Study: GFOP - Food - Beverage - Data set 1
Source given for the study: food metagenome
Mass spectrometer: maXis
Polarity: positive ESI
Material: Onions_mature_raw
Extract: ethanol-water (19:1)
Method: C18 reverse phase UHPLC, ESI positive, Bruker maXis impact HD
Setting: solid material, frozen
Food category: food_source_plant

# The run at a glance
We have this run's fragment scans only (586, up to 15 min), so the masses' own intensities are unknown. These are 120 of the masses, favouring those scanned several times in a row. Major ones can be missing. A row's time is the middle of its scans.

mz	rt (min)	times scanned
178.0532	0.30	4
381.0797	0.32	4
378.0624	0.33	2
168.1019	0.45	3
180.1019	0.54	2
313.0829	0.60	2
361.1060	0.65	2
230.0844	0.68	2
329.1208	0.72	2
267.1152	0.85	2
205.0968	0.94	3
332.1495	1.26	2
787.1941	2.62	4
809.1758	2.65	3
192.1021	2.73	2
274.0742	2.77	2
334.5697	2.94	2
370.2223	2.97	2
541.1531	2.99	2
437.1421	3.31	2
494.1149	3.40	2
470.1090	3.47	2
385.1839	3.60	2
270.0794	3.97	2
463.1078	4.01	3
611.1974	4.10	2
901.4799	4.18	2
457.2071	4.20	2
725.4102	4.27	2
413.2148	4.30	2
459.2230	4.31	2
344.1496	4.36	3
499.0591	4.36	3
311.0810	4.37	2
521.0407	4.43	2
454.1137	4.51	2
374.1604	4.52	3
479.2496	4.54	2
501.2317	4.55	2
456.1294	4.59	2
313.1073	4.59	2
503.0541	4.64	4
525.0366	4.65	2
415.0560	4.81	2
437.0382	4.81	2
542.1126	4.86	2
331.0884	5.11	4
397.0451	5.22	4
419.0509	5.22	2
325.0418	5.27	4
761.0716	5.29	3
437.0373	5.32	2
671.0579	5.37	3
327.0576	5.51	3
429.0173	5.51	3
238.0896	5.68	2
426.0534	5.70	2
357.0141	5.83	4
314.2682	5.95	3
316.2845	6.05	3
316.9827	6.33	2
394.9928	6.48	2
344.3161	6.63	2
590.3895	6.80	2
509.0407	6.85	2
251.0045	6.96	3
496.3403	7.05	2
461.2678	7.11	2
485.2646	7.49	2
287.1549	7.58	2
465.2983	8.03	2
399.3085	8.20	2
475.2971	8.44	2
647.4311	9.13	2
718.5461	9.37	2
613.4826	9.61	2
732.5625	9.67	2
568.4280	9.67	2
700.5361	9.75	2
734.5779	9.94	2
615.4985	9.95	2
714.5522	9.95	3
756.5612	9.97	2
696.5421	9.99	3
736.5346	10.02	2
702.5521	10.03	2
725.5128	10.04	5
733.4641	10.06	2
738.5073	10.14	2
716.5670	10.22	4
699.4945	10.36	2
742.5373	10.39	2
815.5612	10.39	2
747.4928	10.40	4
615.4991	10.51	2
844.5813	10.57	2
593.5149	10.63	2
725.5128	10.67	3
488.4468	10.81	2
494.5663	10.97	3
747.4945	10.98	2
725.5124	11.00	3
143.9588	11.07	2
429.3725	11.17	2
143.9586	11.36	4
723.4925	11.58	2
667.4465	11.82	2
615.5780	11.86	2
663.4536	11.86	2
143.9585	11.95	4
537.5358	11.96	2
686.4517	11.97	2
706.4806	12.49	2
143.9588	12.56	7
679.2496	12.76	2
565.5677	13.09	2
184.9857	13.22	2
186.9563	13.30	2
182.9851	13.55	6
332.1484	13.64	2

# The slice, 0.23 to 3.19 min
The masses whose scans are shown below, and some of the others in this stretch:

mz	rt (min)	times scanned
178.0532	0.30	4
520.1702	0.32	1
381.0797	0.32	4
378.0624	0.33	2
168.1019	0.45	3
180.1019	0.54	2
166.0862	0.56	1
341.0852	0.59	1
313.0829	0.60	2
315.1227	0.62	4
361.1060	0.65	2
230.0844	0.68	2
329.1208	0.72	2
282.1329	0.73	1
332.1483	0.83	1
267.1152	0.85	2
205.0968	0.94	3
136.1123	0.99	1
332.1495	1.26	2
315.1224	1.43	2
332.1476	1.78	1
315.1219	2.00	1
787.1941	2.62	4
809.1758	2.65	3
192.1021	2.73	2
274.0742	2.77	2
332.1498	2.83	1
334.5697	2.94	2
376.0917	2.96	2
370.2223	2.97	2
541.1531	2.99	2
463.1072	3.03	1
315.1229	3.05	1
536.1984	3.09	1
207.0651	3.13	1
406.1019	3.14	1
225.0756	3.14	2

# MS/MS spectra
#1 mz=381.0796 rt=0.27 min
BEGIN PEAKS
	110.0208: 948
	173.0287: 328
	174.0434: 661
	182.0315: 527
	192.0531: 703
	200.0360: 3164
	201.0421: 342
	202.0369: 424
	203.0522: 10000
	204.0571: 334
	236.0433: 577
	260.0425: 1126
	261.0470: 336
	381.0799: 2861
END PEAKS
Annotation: Ion formula probably C13H23N2O5P2S+. (p = 0.55).
Peak formulas, by exact mass: m/z 381.0799 C13H23N2O5P2S+ (precursor); m/z 174.0434 C3H14NO3P2+

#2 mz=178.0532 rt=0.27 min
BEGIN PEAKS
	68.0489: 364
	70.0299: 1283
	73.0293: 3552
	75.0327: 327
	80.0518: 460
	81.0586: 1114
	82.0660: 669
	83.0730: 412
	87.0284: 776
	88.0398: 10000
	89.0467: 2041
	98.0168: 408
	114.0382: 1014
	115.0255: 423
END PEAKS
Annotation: [M+H]+ of C6H11NO3S; best candidate, uncertain: 2-amino-3-prop-2-enylsulfinylpropanoic acid, C=CC[S+]([O-])CC(N)C(=O)O. (p = 0.57). Likely class: Carboxylic acids and derivatives. A better scan would help confirm this.
Possible structures for C6H11NO3S [M+H]+ (probability): 2-amino-3-prop-2-enylsulfinylpropanoic acid, C=CC[S+]([O-])CC(N)C(=O)O: 0.57; not listed: 0.43
Peak formulas, by exact mass: m/z 114.0382 C5H8NS+ (CH2O2 + H2O lost); m/z 88.0398 C3H6NO2+ (C3H6OS lost); m/z 82.0660 C5H8N+ (CH4O3S lost); m/z 73.0293 C3H5O2+ (C3H7NOS lost)

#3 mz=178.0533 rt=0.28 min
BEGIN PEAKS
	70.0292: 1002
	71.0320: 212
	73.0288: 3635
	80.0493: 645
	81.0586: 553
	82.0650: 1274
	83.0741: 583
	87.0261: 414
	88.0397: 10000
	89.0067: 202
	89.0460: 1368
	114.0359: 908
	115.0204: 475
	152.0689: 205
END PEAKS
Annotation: [M+H]+ of C6H11NO3S; best candidate, uncertain: S-(1-Propenyl)-cysteine sulfoxide, CC=C[S+]([O-])CC(N)C(=O)O. (p = 0.53). Likely class: Carboxylic acids and derivatives.
Possible structures for C6H11NO3S [M+H]+ (probability): S-(1-Propenyl)-cysteine sulfoxide, CC=C[S+]([O-])CC(N)C(=O)O: 0.53; not listed: 0.47
Peak formulas, by exact mass: m/z 115.0204 C5H7OS+ (CH5NO2 lost); m/z 88.0397 C3H6NO2+ (C3H6OS lost); m/z 87.0261 C4H7S+ (C2H5NO3 lost); m/z 82.0650 C5H8N+ (CH4O3S lost); m/z 80.0493 C5H6N+; m/z 73.0288 C3H5O2+ (C3H7NOS lost); m/z 70.0292 C3H4NO+ (C3H8O2S lost)

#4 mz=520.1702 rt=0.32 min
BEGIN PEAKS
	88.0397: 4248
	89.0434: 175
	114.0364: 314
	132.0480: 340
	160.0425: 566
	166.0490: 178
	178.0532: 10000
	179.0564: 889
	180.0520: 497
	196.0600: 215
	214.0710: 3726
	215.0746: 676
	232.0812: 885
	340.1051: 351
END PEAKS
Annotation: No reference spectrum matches. Formula: undetermined. Low-mass fragments fit 88.0397 C3H6NO2+.

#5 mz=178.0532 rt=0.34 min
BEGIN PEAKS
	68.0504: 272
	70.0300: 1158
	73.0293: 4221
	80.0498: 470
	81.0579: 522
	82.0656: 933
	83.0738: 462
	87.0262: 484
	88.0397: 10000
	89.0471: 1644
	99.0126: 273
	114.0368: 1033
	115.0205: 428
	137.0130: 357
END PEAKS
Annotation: [M+H]+ of C6H11NO3S; best candidate, uncertain: S-(1-Propenyl)-cysteine sulfoxide, CC=C[S+]([O-])CC(N)C(=O)O. (p = 0.53).
Possible structures for C6H11NO3S [M+H]+ (probability): S-(1-Propenyl)-cysteine sulfoxide, CC=C[S+]([O-])CC(N)C(=O)O: 0.53; not listed: 0.47
Peak formulas, by exact mass: m/z 115.0205 C5H7OS+ (CH5NO2 lost); m/z 114.0368 C5H8NS+ (CH2O2 + H2O lost); m/z 88.0397 C3H6NO2+ (C3H6OS lost); m/z 87.0262 C4H7S+ (C2H5NO3 lost); m/z 82.0656 C5H8N+ (CH4O3S lost); m/z 80.0498 C5H6N+; m/z 73.0293 C3H5O2+ (C3H7NOS lost)

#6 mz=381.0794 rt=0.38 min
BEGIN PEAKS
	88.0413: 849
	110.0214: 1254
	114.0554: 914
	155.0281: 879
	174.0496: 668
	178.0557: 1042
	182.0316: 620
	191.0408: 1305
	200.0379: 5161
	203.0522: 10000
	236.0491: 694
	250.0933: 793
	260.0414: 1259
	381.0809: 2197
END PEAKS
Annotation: Ion formula probably C15H18NaO10+. A better scan would help confirm this. (p = 0.75).
Peak formulas, by exact mass: m/z 381.0809 C15H18NaO10+ (precursor); m/z 203.0522 C6H12NaO6+ (C9H6O4 lost)

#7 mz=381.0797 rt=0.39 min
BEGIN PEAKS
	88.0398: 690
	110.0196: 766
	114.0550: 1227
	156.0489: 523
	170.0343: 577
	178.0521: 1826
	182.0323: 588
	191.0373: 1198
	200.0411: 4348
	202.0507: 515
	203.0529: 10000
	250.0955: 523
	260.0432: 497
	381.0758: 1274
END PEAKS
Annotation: Ion formula probably C15H18NaO10+. A better scan would help confirm this. (p = 0.73).
Peak formulas, by exact mass: m/z 381.0758 C15H18NaO10+ (precursor); m/z 203.0529 C6H12NaO6+ (C9H6O4 lost)

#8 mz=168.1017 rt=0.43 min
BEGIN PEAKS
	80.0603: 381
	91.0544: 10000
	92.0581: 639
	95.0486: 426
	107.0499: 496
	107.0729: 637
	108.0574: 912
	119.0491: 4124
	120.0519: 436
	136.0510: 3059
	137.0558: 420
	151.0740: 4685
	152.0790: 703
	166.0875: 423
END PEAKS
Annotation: The ion is C9H14NO2+. A better scan would help confirm this. (p = 0.98).
Peak formulas, by exact mass: m/z 136.0510 C8H8O2+•; m/z 119.0491 C8H7O+; m/z 107.0499 C7H7O+ (C2H7NO lost); m/z 95.0486 C6H7O+ (C3H7NO lost); m/z 91.0544 C7H7+ (C2H7NO2 lost)

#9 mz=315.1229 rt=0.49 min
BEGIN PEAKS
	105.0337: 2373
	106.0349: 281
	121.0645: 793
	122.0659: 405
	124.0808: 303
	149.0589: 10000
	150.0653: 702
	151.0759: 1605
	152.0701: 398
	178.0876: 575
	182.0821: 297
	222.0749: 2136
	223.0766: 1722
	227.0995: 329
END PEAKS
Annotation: C18H19O5+; most likely C18H18O5 as [M+H]+. No structure assigned. (p = 0.84).
Possible structures for C18H18O5 [M+H]+ (probability): Diethylene glycol dibenzoate, O=C(OCCOCCOC(=O)c1ccccc1)c1ccccc1: 0.44; not listed: 0.56
Peak formulas, by exact mass: m/z 151.0759 C9H11O2+ (C9H8O3 lost); m/z 149.0589 C9H9O2+ (C9H10O3 lost); m/z 121.0645 C8H9O+ (C10H10O4 lost); m/z 105.0337 C7H5O+

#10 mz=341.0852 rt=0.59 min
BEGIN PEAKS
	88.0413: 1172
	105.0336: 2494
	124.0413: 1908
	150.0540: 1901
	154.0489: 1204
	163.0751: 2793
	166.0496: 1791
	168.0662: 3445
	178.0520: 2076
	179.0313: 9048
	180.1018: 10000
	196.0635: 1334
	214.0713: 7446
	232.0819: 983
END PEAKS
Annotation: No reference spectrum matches. Formula: undetermined. Mass differences fit C6H10O5 to 179.0313.

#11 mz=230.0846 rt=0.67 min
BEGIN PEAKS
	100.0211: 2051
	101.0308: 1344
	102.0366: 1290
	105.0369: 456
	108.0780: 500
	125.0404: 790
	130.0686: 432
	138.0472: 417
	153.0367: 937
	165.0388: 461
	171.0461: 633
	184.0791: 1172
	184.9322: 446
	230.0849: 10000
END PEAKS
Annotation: Ion formula probably C10H16NO3S+. (p = 0.65).
Peak formulas, by exact mass: m/z 230.0849 C10H16NO3S+ (precursor); m/z 184.0791 C9H14NOS+ (CH2O2 lost); m/z 153.0367 C8H9OS+ (C2H7NO2 lost); m/z 130.0686 C6H12NS+ (C4H4O3 lost); m/z 105.0369 C4H9OS+ (C6H7NO2 lost); m/z 102.0366 C4H8NS+ (C6H8O3 lost); m/z 100.0211 C4H6NS+ (C6H10O3 lost)

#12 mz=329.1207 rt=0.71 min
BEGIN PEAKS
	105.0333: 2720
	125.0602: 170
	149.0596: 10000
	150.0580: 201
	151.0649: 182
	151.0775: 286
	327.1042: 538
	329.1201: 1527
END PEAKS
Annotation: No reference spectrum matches. Candidate ion formulas, none certain: C13H22NaO8+ 0.62; C19H21O3S+ 0.37. If right, neutral C13H22O8, [M+Na]+. If C13H22NaO8+: fragments: 149.0596 C9H9O2+, 105.0333 C7H5O+.

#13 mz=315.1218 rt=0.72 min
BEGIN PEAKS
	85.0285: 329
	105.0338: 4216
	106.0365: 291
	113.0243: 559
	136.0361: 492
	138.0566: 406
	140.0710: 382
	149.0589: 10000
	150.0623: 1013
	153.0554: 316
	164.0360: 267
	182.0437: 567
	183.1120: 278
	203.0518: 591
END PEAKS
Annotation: [M+H]+ of C18H18O5, probably Diethylene glycol dibenzoate, O=C(OCCOCCOC(=O)c1ccccc1)c1ccccc1. A better scan would help confirm this. (p = 0.74).
Possible structures for C18H18O5 [M+H]+ (probability): Diethylene glycol dibenzoate, O=C(OCCOCCOC(=O)c1ccccc1)c1ccccc1: 0.74; not listed: 0.26
Peak formulas, by exact mass: m/z 149.0589 C9H9O2+ (*CCOC(=O)c1ccccc1); m/z 105.0338 C7H5O+ benzoyl

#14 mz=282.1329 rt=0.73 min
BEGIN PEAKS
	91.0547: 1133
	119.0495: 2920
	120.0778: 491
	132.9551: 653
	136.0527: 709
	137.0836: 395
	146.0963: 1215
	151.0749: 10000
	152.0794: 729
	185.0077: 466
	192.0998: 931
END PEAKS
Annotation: C14H20NO5+; most likely C14H19NO5 as [M+H]+. No structure assigned. (p = 0.72).
Possible structures for C14H19NO5 [M+H]+ (probability): COc1cc(CCNC(=O)CCCC(=O)O)ccc1O (in silico): 0.13; not listed: 0.87
Peak formulas, by exact mass: m/z 151.0749 C9H11O2+ (C5H9NO3 lost); m/z 146.0963 C10H12N+ (C4H8O5 lost); m/z 119.0495 C8H7O+ (C6H13NO4 lost); m/z 91.0547 C7H7+ (C7H13NO5 lost)

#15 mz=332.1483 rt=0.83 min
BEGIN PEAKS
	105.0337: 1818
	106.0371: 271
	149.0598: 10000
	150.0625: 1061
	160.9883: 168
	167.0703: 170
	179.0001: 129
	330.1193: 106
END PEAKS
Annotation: [M+NH4]+ of C18H18O5; probably Diethylene glycol dibenzoate, O=C(OCCOCCOC(=O)c1ccccc1)c1ccccc1 or a near isomer. (p = 0.89).
Possible structures for C18H18O5 [M+NH4]+ (probability): Diethylene glycol dibenzoate, O=C(OCCOCCOC(=O)c1ccccc1)c1ccccc1: 0.49; not listed: 0.51
Peak formulas, by exact mass: m/z 149.0598 C9H9O2+ (C9H13NO3 lost); m/z 105.0337 C7H5O+

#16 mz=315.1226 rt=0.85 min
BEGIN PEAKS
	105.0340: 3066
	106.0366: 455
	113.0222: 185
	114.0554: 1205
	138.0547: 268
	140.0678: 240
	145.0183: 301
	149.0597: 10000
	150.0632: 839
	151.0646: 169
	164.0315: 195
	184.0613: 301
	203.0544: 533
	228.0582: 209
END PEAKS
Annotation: [M+H]+ of C18H18O5, probably Diethylene glycol dibenzoate, O=C(OCCOCCOC(=O)c1ccccc1)c1ccccc1. A better scan would help confirm this. (p = 0.87).
Possible structures for C18H18O5 [M+H]+ (probability): Diethylene glycol dibenzoate, O=C(OCCOCCOC(=O)c1ccccc1)c1ccccc1: 0.87; not listed: 0.13
Peak formulas, by exact mass: m/z 149.0597 C9H9O2+ (*CCOC(=O)c1ccccc1); m/z 105.0340 C7H5O+ benzoyl

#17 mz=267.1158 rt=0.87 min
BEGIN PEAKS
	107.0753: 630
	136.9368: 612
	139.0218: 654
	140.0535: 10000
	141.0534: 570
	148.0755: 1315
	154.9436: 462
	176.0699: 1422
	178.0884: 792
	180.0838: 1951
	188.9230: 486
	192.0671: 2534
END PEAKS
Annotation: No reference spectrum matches. Candidate ion formulas, none certain: C13H19N2O2S+ 0.42.

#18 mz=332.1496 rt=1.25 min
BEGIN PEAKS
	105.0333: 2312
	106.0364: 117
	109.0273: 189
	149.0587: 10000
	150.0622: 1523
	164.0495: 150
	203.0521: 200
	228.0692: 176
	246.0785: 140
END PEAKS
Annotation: Ion formula probably C18H22NO5+. This ion alone may not settle the call. (p = 0.84).
Peak formulas, by exact mass: m/z 149.0587 C9H9O2+ (C9H13NO3 lost); m/z 105.0333 C7H5O+

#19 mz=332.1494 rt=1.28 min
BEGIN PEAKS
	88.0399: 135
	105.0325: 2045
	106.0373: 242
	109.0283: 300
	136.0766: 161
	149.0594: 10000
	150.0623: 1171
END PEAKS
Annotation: [M+NH4]+ of C18H18O5; probably Diethylene glycol dibenzoate, O=C(OCCOCCOC(=O)c1ccccc1)c1ccccc1 or a near isomer. (p = 0.89).
Possible structures for C18H18O5 [M+NH4]+ (probability): Diethylene glycol dibenzoate, O=C(OCCOCCOC(=O)c1ccccc1)c1ccccc1: 0.49; not listed: 0.51
Peak formulas, by exact mass: m/z 149.0594 C9H9O2+ (C9H13NO3 lost)

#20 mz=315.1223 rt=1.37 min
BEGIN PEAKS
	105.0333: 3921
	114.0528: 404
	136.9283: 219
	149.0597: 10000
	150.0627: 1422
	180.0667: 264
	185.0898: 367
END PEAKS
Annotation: [M+H]+ of C18H18O5; probably Diethylene glycol dibenzoate, O=C(OCCOCCOC(=O)c1ccccc1)c1ccccc1 or a near isomer. (p = 0.89).
Possible structures for C18H18O5 [M+H]+ (probability): Diethylene glycol dibenzoate, O=C(OCCOCCOC(=O)c1ccccc1)c1ccccc1: 0.42; not listed: 0.58
Peak formulas, by exact mass: m/z 149.0597 C9H9O2+ (C9H10O3 lost); m/z 105.0333 C7H5O+

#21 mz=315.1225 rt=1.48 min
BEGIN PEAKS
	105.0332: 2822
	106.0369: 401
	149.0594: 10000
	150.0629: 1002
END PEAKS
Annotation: [M+H]+ of C18H18O5; probably Diethylene glycol dibenzoate, O=C(OCCOCCOC(=O)c1ccccc1)c1ccccc1 or a near isomer. (p = 0.89).
Possible structures for C18H18O5 [M+H]+ (probability): Diethylene glycol dibenzoate, O=C(OCCOCCOC(=O)c1ccccc1)c1ccccc1: 0.42; not listed: 0.58
Peak formulas, by exact mass: m/z 149.0594 C9H9O2+ (C9H10O3 lost); m/z 105.0332 C7H5O+

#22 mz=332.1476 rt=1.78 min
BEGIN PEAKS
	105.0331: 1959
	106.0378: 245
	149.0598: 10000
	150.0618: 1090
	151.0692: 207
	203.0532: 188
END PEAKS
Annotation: [M+NH4]+ of C18H18O5; probably Diethylene glycol dibenzoate, O=C(OCCOCCOC(=O)c1ccccc1)c1ccccc1 or a near isomer. (p = 0.89).
Possible structures for C18H18O5 [M+NH4]+ (probability): Diethylene glycol dibenzoate, O=C(OCCOCCOC(=O)c1ccccc1)c1ccccc1: 0.49; not listed: 0.51
Peak formulas, by exact mass: m/z 149.0598 C9H9O2+ (C9H13NO3 lost); m/z 105.0331 C7H5O+

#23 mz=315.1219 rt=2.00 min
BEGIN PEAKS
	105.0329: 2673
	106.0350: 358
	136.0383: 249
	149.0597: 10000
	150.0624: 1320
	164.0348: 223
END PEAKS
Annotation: [M+H]+ of C18H18O5; probably Diethylene glycol dibenzoate, O=C(OCCOCCOC(=O)c1ccccc1)c1ccccc1 or a near isomer. (p = 0.89).
Possible structures for C18H18O5 [M+H]+ (probability): Diethylene glycol dibenzoate, O=C(OCCOCCOC(=O)c1ccccc1)c1ccccc1: 0.42; not listed: 0.58
Peak formulas, by exact mass: m/z 149.0597 C9H9O2+ (C9H10O3 lost); m/z 105.0329 C7H5O+

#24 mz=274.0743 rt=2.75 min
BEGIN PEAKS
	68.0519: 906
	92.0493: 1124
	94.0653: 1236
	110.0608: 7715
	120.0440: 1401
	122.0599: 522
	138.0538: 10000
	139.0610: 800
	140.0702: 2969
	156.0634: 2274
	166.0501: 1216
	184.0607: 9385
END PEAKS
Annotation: Ion formula probably C11H16NO5S+. (p = 0.51).
Peak formulas, by exact mass: m/z 184.0607 C8H10NO4+ (C3H6OS lost); m/z 166.0501 C8H8NO3+ (C3H8O2S lost); m/z 140.0702 C7H10NO2+ (C4H6O3S lost); m/z 139.0610 C4H11O5+ (C7H5NS lost); m/z 122.0599 C7H8NO+ (C4H8O4S lost); m/z 120.0440 C7H6NO+ (C4H10O4S lost); m/z 110.0608 C6H8NO+ (C5H8O4S lost); m/z 94.0653 C6H8N+ (C5H8O5S lost); m/z 92.0493 C6H6N+ (C5H10O5S lost)

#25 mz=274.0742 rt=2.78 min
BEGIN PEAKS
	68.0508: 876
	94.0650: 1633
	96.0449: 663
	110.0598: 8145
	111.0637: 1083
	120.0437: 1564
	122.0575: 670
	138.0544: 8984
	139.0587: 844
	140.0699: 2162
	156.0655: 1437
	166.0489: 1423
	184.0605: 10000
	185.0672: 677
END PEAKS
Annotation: Ion formula probably C11H16NO5S+. (p = 0.51).
Peak formulas, by exact mass: m/z 184.0605 C8H10NO4+ (C3H6OS lost); m/z 156.0655 C7H10NO3+ (C4H6O2S lost); m/z 140.0699 C7H10NO2+ (C4H6O3S lost); m/z 138.0544 C7H8NO2+ (C4H8O3S lost); m/z 120.0437 C7H6NO+ (C4H10O4S lost); m/z 110.0598 C6H8NO+ (C5H8O4S lost); m/z 96.0449 C5H6NO+ (C6H10O4S lost); m/z 94.0650 C6H8N+ (C5H8O5S lost)

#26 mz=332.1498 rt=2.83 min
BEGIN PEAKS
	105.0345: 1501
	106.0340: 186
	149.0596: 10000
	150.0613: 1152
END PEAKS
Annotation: [M+NH4]+ of C18H18O5; probably Diethylene glycol dibenzoate, O=C(OCCOCCOC(=O)c1ccccc1)c1ccccc1 or a near isomer. (p = 0.89). Likely class: Benzene and substituted derivatives.
Possible structures for C18H18O5 [M+NH4]+ (probability): Diethylene glycol dibenzoate, O=C(OCCOCCOC(=O)c1ccccc1)c1ccccc1: 0.49; not listed: 0.51
Peak formulas, by exact mass: m/z 149.0596 C9H9O2+ (C9H13NO3 lost); m/z 105.0345 C7H5O+

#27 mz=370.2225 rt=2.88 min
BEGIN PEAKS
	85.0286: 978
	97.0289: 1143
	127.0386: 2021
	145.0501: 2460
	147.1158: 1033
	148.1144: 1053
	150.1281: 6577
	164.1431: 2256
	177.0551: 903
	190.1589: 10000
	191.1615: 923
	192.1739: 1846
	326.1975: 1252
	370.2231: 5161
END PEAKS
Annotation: Ion formula probably C19H32NO6+. (p = 0.59).
Peak formulas, by exact mass: m/z 370.2231 C19H32NO6+ (precursor); m/z 326.1975 C17H28NO5+ (C2H4O lost); m/z 192.1739 C13H22N+ (C6H10O6 lost); m/z 190.1589 C13H20N+ (C6H12O6 lost); m/z 177.0551 C10H9O3+; m/z 164.1431 C11H18N+; m/z 150.1281 C10H16N+; m/z 145.0501 C6H9O4+; m/z 127.0386 C6H7O3+; m/z 97.0289 C5H5O2+; m/z 85.0286 C4H5O2+

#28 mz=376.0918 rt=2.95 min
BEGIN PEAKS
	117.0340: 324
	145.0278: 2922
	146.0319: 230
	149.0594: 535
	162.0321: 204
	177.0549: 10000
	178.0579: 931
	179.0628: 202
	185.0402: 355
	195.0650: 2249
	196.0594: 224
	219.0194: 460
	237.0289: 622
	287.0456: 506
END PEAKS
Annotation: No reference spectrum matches. Formula: undetermined.

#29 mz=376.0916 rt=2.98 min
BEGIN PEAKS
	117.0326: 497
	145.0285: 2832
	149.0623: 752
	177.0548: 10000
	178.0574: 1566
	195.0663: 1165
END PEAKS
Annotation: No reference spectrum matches. Formula: undetermined.

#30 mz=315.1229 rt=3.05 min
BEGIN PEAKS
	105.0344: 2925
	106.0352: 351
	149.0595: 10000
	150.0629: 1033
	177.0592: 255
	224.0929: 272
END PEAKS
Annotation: The ion is C18H19O5+. A better scan would help confirm this. (p = 0.96).
Possible structures for C18H18O5 [M+H]+ (probability): Diethylene glycol dibenzoate, O=C(OCCOCCOC(=O)c1ccccc1)c1ccccc1: 0.27; not listed: 0.73
Peak formulas, by exact mass: m/z 149.0595 C9H9O2+ (C9H10O3 lost); m/z 105.0344 C7H5O+

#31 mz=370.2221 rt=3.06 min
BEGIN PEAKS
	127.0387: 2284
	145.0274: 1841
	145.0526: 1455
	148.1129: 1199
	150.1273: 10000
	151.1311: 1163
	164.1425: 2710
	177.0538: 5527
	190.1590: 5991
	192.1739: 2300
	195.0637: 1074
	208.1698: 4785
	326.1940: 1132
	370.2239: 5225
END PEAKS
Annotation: Ion formula probably C19H32NO6+. (p = 0.59).
Peak formulas, by exact mass: m/z 370.2239 C19H32NO6+ (precursor); m/z 208.1698 C13H22NO+ (C6H10O5 lost); m/z 192.1739 C13H22N+ (C6H10O6 lost); m/z 190.1590 C13H20N+ (C6H12O6 lost); m/z 177.0538 C10H9O3+; m/z 164.1425 C11H18N+; m/z 150.1273 C10H16N+; m/z 148.1129 C10H14N+; m/z 145.0526 C9H7NO+•; m/z 145.0274 C9H5O2+; m/z 127.0387 C6H7O3+

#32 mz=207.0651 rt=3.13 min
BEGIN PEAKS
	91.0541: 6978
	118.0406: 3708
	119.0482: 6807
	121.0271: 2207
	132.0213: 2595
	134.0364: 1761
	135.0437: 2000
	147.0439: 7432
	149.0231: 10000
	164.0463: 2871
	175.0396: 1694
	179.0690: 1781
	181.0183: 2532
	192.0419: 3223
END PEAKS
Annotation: [M+H-H2O]+ of C11H12O5, probably Sinapic acid, COc1cc(C=CC(=O)O)cc(OC)c1O. (p = 0.81). Likely class: Cinnamic acids and derivatives.
Possible structures for C11H12O5 [M+H-H2O]+ (probability): Sinapic acid, COc1cc(C=CC(=O)O)cc(OC)c1O: 0.81; not listed: 0.19
Peak formulas, by exact mass: m/z 192.0419 C10H8O4+•; m/z 175.0396 C10H7O3+ (CH4O lost); m/z 164.0463 C9H8O3+•; m/z 149.0231 C8H5O3+ (C3H6O lost); m/z 147.0439 C9H7O2+ coumaroyl acylium; m/z 135.0437 C8H7O2+ (C3H4O2 lost); m/z 134.0364 C8H6O2+•; m/z 119.0482 C8H7O+ (C3H4O3 lost); m/z 118.0406 C8H6O+•; m/z 91.0541 C7H7+ benzyl/tropylium

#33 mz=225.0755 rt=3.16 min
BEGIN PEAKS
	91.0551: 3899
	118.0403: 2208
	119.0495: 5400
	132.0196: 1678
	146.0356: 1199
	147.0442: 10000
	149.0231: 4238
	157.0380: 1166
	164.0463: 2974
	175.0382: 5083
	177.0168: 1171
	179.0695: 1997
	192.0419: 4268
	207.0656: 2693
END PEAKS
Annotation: Appears at about the same time as scan 32, and together they fit one molecule, C11H12O5, as [M+H-H2O]+ there and [M+H]+ here. [M+H]+ of C11H12O5; best candidate, uncertain: Sinapic acid, COc1cc(C=CC(=O)O)cc(OC)c1O. (p = 0.55).
Possible structures for C11H12O5 [M+H]+ (probability): Sinapic acid, COc1cc(C=CC(=O)O)cc(OC)c1O: 0.55; 3-(3-hydroxy-4,5-dimethoxyphenyl)prop-2-enoic acid, COc1cc(C=CC(=O)O)cc(O)c1OC: 0.08; not listed: 0.37
Peak formulas, by exact mass: m/z 207.0656 C11H11O4+ (H2O lost); m/z 192.0419 C10H8O4+•; m/z 179.0695 C10H11O3+ (CH2O2 lost); m/z 175.0382 C10H7O3+; m/z 164.0463 C9H8O3+•; m/z 149.0231 C8H5O3+ (C3H8O2 lost); m/z 147.0442 C9H7O2+ (C2H6O3 lost); m/z 146.0356 C9H6O2+•; m/z 119.0495 C8H7O+ (C3H6O4 lost); m/z 91.0551 C7H7+ (C4H6O5 lost)

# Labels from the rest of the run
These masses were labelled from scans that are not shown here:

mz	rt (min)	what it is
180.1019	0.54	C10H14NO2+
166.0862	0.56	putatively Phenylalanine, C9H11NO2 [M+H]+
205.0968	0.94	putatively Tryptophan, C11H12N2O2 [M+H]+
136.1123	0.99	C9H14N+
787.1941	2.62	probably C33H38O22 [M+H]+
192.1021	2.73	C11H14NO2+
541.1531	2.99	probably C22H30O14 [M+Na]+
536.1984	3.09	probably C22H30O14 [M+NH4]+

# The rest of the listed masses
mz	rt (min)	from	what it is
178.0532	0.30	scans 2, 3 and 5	tentatively 2-amino-3-prop-2-enylsulfinylpropanoic acid, C6H11NO3S [M+H]+
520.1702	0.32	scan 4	not assigned
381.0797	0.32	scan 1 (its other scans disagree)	tentatively C13H23N2O5P2S+
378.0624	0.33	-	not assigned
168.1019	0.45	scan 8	probably C9H14NO2+
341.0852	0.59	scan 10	not assigned
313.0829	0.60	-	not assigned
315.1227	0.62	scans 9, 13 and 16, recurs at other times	likely Diethylene glycol dibenzoate, C18H18O5 [M+H]+, usually a lab contaminant (perhaps background, or a peak's tail)
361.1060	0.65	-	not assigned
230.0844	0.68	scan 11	tentatively C10H16NO3S+
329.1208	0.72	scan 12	not assigned
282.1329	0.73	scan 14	probably C14H19NO5 [M+H]+
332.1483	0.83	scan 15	likely Diethylene glycol dibenzoate or an isomer, C18H18O5 [M+NH4]+, usually a lab contaminant
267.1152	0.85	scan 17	not assigned
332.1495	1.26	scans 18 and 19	likely Diethylene glycol dibenzoate or an isomer, C18H18O5 [M+NH4]+, usually a lab contaminant
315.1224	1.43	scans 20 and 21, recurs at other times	likely Diethylene glycol dibenzoate or an isomer, C18H18O5 [M+H]+, usually a lab contaminant (perhaps background, or a peak's tail)
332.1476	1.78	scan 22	likely Diethylene glycol dibenzoate or an isomer, C18H18O5 [M+NH4]+, usually a lab contaminant
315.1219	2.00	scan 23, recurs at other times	likely Diethylene glycol dibenzoate or an isomer, C18H18O5 [M+H]+, usually a lab contaminant (perhaps background, or a peak's tail)
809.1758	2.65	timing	probably [M+Na]+ of the molecule that gives 787.1941 (C33H38O22)
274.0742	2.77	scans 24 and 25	tentatively C11H16NO5S+
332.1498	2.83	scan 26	likely Diethylene glycol dibenzoate or an isomer, C18H18O5 [M+NH4]+, usually a lab contaminant
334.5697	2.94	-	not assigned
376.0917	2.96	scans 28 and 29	not assigned
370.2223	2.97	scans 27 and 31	tentatively C19H32NO6+
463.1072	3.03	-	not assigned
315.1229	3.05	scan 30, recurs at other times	probably C18H19O5+ (perhaps background, or a peak's tail)
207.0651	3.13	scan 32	likely Sinapic acid, C11H12O5 [M+H-H2O]+
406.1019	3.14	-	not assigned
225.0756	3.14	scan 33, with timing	probably [M+H]+ of the molecule that gives 207.0651 (likely Sinapic acid)

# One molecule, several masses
- At 2.62 min, 2 masses probably come from one molecule, C33H38O22: 787.1941 [M+H]+ and 809.1758 [M+Na]+.
- At 3.13 min, 2 masses probably come from one molecule, likely Sinapic acid (C11H12O5): 207.0651 [M+H-H2O]+ and 225.0756 [M+H]+.